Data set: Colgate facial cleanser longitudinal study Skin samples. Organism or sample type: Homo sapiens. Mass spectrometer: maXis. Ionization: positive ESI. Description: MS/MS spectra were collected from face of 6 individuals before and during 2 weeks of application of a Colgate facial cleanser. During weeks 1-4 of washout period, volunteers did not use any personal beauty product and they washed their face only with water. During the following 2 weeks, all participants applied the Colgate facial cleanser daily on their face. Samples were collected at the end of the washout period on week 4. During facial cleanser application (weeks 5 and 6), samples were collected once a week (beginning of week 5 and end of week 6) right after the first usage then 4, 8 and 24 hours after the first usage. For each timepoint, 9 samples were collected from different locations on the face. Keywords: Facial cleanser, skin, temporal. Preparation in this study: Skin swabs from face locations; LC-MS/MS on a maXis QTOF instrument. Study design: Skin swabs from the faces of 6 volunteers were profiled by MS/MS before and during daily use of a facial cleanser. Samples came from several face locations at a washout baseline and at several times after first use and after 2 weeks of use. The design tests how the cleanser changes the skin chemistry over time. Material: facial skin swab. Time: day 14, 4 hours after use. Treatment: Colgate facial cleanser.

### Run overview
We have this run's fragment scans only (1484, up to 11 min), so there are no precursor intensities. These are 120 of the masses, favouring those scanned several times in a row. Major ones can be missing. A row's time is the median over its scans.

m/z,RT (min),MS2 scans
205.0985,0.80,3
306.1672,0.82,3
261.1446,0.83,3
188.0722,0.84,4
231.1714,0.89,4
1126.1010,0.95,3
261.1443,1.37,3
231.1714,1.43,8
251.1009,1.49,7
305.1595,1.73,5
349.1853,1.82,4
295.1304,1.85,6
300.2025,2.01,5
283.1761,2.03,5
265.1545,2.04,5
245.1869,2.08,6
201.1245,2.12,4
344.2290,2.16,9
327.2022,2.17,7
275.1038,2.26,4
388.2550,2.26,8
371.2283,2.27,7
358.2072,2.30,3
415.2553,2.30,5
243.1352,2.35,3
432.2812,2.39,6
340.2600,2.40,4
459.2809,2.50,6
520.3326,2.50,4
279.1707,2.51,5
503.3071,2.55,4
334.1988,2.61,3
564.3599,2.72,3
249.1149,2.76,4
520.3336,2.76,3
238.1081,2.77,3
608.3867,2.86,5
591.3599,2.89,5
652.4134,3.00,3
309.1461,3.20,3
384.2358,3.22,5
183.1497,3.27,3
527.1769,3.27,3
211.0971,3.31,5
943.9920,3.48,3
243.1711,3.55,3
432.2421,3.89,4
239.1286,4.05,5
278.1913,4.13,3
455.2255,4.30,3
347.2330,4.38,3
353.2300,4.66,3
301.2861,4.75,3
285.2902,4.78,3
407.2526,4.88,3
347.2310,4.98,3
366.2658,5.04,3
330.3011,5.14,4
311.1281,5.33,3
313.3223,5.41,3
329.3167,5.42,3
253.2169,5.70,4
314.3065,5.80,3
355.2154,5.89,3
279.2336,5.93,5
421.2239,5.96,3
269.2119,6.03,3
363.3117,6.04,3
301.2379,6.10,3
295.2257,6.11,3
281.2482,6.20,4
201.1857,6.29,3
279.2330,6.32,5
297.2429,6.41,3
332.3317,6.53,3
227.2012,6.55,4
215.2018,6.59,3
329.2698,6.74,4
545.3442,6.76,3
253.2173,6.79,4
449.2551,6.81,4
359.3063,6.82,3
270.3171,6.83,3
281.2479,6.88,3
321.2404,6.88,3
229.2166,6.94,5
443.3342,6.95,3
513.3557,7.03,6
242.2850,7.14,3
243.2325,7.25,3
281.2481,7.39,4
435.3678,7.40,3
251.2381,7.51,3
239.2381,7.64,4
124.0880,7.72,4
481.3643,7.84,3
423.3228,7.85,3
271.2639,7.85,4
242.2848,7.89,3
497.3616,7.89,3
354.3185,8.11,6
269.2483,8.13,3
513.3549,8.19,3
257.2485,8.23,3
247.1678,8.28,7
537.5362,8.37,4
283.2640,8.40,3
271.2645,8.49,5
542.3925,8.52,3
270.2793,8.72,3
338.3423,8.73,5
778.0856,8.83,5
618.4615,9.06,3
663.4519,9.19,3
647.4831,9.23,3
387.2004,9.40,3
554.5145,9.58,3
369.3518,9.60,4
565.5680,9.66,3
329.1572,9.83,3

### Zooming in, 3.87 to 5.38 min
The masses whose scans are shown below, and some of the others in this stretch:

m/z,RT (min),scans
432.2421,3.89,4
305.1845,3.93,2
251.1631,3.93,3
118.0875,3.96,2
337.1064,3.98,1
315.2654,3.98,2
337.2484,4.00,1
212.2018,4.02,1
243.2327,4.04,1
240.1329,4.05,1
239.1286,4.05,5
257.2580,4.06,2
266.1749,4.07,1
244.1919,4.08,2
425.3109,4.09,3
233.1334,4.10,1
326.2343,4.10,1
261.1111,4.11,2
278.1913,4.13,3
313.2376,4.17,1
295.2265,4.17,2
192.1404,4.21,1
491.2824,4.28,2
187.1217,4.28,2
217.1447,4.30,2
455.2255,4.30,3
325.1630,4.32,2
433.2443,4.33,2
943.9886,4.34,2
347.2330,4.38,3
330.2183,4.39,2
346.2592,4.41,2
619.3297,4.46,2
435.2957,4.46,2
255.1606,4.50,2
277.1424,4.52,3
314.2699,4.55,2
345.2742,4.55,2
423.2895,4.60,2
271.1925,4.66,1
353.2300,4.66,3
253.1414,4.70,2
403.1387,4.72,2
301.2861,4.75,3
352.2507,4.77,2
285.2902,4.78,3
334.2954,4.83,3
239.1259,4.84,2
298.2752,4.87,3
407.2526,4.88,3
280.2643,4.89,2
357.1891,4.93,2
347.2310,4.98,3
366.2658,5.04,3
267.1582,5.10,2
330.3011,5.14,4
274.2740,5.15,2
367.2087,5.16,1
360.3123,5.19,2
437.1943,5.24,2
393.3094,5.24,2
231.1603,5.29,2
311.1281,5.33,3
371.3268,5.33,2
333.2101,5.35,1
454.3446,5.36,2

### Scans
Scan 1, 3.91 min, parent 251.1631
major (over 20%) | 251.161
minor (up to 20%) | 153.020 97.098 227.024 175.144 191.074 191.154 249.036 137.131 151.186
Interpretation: Ion formula probably C13H24NaO3+. This scan alone may not settle the call.

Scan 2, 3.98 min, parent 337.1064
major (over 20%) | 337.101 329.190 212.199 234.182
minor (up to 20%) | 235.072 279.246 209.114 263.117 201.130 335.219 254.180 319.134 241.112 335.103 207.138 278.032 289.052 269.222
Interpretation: Ion formula probably C18H18NaO5+. Another ion of the same compound would help confirm this.

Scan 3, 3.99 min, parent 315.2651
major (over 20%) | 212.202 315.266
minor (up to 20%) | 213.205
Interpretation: Tentatively 2-[3-(decanoylamino)propyl-dimethylazaniumyl]acetate, CCCCCCCCCC(=O)NCCC[N+](C)(C)CC(=O)[O-] (C17H34N2O3, [M+H]+). (p = 0.54).
Assigned peaks:
  212.202 C13H26NO+ (C4H9NO2 lost)
  315.266 precursor
Ranked candidates for C17H34N2O3 [M+H]+:
  2-[3-(decanoylamino)propyl-dimethylazaniumyl]acetate, CCCCCCCCCC(=O)NCCC[N+](C)(C)CC(=O)[O-] (0.54)
  something else (0.46)

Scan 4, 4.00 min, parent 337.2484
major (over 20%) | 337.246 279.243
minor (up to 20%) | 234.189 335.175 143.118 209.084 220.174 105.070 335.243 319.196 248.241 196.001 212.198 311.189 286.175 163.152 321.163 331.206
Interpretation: Elutes with scan 3, and the two masses fit one molecule, C17H34N2O3, as [M+H]+ there and [M+Na]+ here. The ion is then C17H34N2NaO3+.

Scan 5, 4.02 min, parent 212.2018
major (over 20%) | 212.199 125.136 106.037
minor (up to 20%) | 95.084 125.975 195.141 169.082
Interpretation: Ion formula probably C13H26NO+. This scan alone may not settle the call.

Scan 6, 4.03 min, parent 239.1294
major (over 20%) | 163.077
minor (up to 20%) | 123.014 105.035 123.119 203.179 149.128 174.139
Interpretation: Ion formula C13H19O4+; adduct and structure open. This scan alone may not settle the call. Some main peaks are unassigned, so the spectrum may be mixed.

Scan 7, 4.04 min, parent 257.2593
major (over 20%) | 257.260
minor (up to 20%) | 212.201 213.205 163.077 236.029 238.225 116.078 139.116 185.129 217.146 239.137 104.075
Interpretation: Ion formula C15H33N2O+; adduct and structure open. This scan alone may not settle the call.

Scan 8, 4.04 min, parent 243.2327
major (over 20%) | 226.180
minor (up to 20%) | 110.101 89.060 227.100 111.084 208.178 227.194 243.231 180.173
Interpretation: Ion formula probably C15H31O2+. This scan alone may not settle the call. Some main peaks are unassigned, so the spectrum may be mixed.

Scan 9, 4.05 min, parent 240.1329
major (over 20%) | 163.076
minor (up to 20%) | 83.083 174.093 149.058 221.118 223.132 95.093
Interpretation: Formula candidates: C11H18N3O3+, score 0.16. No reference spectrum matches.

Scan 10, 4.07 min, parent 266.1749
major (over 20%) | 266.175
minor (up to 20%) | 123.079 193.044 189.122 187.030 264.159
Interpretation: Ion formula probably C15H24NO3+.

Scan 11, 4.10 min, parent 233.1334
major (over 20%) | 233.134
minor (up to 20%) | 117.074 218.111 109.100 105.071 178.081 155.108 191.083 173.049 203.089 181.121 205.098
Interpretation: Ion formula C18H17+; adduct and structure open. This scan alone may not settle the call.

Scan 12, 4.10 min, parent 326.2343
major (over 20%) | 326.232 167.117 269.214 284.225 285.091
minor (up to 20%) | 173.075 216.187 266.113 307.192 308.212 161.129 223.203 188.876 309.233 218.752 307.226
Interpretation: Ion formula probably C18H32NO4+. This scan alone may not settle the call.

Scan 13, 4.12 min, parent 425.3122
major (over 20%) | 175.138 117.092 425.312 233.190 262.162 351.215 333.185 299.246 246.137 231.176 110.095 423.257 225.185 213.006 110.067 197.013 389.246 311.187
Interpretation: Ion formula probably C21H45O8+. This scan alone may not settle the call. Some main peaks are unassigned, so the spectrum may be mixed.

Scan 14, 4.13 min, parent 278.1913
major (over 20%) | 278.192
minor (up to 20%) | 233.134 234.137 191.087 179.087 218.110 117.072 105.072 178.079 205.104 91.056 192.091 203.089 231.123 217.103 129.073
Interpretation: Ion formula C20H24N+; adduct and structure open. This scan alone may not settle the call. (p = 0.97).
Assigned peaks:
  179.087 C14H11+ (C6H13N lost)
  233.134 C18H17+ (C2H7N lost)
  278.192 precursor

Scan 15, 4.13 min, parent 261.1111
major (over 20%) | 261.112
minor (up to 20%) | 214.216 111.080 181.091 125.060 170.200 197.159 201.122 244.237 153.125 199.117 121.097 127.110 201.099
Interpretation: Ion formula probably C13H18NaO4+. This scan alone may not settle the call.

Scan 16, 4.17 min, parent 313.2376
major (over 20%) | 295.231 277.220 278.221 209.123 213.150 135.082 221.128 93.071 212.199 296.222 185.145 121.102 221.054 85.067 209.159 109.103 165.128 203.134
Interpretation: Ion formula probably C18H33O4+. Some main peaks are unassigned, so the spectrum may be mixed.

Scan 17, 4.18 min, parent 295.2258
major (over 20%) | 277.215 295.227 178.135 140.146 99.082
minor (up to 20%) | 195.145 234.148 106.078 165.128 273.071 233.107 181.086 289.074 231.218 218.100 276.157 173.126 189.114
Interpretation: C18H31O3+; most likely C18H30O3 as [M+H]+. No structure assigned.

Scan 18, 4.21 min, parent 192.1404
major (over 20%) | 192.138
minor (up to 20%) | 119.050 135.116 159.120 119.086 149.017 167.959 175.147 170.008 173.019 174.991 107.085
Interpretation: Fragments with one fitting formula: 119.086 C9H11+. Formula: undetermined. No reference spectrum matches.

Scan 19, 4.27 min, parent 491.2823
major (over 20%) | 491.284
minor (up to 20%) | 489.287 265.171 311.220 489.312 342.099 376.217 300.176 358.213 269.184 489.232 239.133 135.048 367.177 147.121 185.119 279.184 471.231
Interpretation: Ion formula probably C22H44NaO10+. Another ion of the same compound would help confirm this.

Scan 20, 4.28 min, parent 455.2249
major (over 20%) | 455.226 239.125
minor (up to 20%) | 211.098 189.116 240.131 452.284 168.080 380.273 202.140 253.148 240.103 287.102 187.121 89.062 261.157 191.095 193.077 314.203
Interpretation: Ion formula probably C21H36NaO9+.
Assigned peaks:
  239.125 C11H20NaO4+
  455.226 precursor

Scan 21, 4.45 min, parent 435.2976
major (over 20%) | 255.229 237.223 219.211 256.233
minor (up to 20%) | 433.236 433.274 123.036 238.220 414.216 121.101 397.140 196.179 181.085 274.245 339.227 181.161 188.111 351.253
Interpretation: Ion formula probably C22H43O8+. This scan alone may not settle the call. Some main peaks are unassigned, so the spectrum may be mixed.

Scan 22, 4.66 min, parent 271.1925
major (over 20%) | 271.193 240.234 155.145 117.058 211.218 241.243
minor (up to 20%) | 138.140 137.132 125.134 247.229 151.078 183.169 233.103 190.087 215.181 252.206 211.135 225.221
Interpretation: Neutral losses: C6H10O4 to 125.134. Fragments with one fitting formula: 137.132 C10H17+. Formula: undetermined. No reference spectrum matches.

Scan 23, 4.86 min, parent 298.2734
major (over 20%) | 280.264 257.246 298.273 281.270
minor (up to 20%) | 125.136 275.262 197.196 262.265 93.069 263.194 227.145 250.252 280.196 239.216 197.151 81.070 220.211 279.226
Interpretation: Ion formula C18H36NO2+; adduct and structure open. (p = 1.00).
Assigned peaks:
  81.070 C6H9+
  93.069 C7H9+
  250.252 C17H32N+ (CH4O2 lost)
  257.246 C16H33O2+ (C2H3N lost)
  280.264 C18H34NO+ (H2O lost)
  298.273 precursor

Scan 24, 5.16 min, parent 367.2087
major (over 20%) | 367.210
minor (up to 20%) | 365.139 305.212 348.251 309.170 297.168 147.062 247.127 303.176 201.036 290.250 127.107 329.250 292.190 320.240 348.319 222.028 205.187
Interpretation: Ion formula probably C18H32NaO6+. Another ion of the same compound would help confirm this.

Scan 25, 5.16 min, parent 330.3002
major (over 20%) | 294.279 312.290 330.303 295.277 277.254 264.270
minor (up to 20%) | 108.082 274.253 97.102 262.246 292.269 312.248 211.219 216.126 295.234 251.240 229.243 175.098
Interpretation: Ion formula C19H40NO3+; adduct and structure open. (p = 0.94).
Assigned peaks:
  264.270 C18H34N+
  277.254 C19H33O+ (2 H2O + NH3 lost)
  294.279 C19H36NO+ (2 H2O lost)
  312.290 C19H38NO2+ (H2O lost)
  330.303 precursor

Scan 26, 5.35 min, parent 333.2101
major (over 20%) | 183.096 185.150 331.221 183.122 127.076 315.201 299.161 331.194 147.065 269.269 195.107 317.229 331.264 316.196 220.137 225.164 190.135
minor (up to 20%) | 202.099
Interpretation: Neutral losses: H2O to 315.201. Fragments with one fitting formula: 127.076 C7H11O2+. Formula: undetermined. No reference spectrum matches.

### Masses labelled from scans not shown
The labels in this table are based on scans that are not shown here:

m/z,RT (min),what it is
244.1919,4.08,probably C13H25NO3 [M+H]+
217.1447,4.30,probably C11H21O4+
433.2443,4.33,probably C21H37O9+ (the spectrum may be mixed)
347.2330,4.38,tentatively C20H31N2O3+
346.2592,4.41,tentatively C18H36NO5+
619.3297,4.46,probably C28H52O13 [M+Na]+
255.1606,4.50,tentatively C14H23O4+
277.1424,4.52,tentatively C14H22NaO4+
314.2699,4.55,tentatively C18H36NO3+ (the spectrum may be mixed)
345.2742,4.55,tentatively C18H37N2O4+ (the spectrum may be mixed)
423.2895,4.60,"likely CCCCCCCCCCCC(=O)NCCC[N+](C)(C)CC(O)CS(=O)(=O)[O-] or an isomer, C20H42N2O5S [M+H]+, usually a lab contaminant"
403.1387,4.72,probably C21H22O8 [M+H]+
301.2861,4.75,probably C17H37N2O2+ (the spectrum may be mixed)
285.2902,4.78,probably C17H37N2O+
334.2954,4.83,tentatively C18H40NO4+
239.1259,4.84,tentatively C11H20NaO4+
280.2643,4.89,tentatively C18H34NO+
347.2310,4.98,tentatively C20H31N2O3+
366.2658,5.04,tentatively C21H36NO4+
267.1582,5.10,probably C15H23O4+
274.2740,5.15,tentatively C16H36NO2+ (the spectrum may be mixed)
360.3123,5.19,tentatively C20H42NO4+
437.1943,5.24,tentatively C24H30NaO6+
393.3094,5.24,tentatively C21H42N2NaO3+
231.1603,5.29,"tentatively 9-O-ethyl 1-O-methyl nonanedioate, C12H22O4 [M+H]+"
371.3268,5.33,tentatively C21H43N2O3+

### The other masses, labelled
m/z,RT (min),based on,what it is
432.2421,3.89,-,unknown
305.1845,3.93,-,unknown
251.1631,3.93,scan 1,tentatively C13H24NaO3+
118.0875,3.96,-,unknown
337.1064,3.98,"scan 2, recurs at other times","tentatively C18H18NaO5+ (perhaps background, or a peak's tail)"
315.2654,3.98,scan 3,"tentatively 2-[3-(decanoylamino)propyl-dimethylazaniumyl]acetate, C17H34N2O3 [M+H]+, usually a lab contaminant"
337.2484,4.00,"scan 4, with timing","probably [M+Na]+ of the molecule that gives 315.2654 (C17H34N2O3), usually a lab contaminant"
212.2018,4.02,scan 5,tentatively C13H26NO+
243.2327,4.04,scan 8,tentatively C15H31O2+ (the spectrum may be mixed)
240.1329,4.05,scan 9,unknown
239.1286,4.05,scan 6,probably C13H19O4+ (the spectrum may be mixed)
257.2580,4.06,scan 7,probably C15H33N2O+
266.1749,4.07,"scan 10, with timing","tentatively C15H24NO3+, though it may just be [M+Na]+ of the molecule that gives 244.1919 (C13H25NO3)"
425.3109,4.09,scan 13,tentatively C21H45O8+ (the spectrum may be mixed)
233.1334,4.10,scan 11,probably C18H17+
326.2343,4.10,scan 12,tentatively C18H32NO4+
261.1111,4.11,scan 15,tentatively C13H18NaO4+
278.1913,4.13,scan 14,probably C20H24N+
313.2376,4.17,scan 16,tentatively C18H33O4+ (the spectrum may be mixed)
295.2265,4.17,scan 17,probably C18H30O3 [M+H]+
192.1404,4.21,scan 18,unknown
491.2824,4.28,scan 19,tentatively C22H44NaO10+
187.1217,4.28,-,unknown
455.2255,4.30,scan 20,tentatively C21H36NaO9+
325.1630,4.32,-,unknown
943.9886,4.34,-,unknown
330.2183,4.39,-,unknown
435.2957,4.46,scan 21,tentatively C22H43O8+ (the spectrum may be mixed)
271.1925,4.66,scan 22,unknown
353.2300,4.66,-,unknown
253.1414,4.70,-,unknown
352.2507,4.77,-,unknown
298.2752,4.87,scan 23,C18H36NO2+
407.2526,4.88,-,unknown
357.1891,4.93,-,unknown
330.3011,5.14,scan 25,C19H40NO3+
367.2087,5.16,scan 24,tentatively C18H32NaO6+
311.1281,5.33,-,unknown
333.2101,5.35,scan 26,unknown
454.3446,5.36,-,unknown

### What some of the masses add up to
- At 3.98 min, 2 masses probably come from one molecule, tentatively 2-[3-(decanoylamino)propyl-dimethylazaniumyl]acetate (C17H34N2O3), usually a lab contaminant: 315.2654 [M+H]+ and 337.2484 [M+Na]+.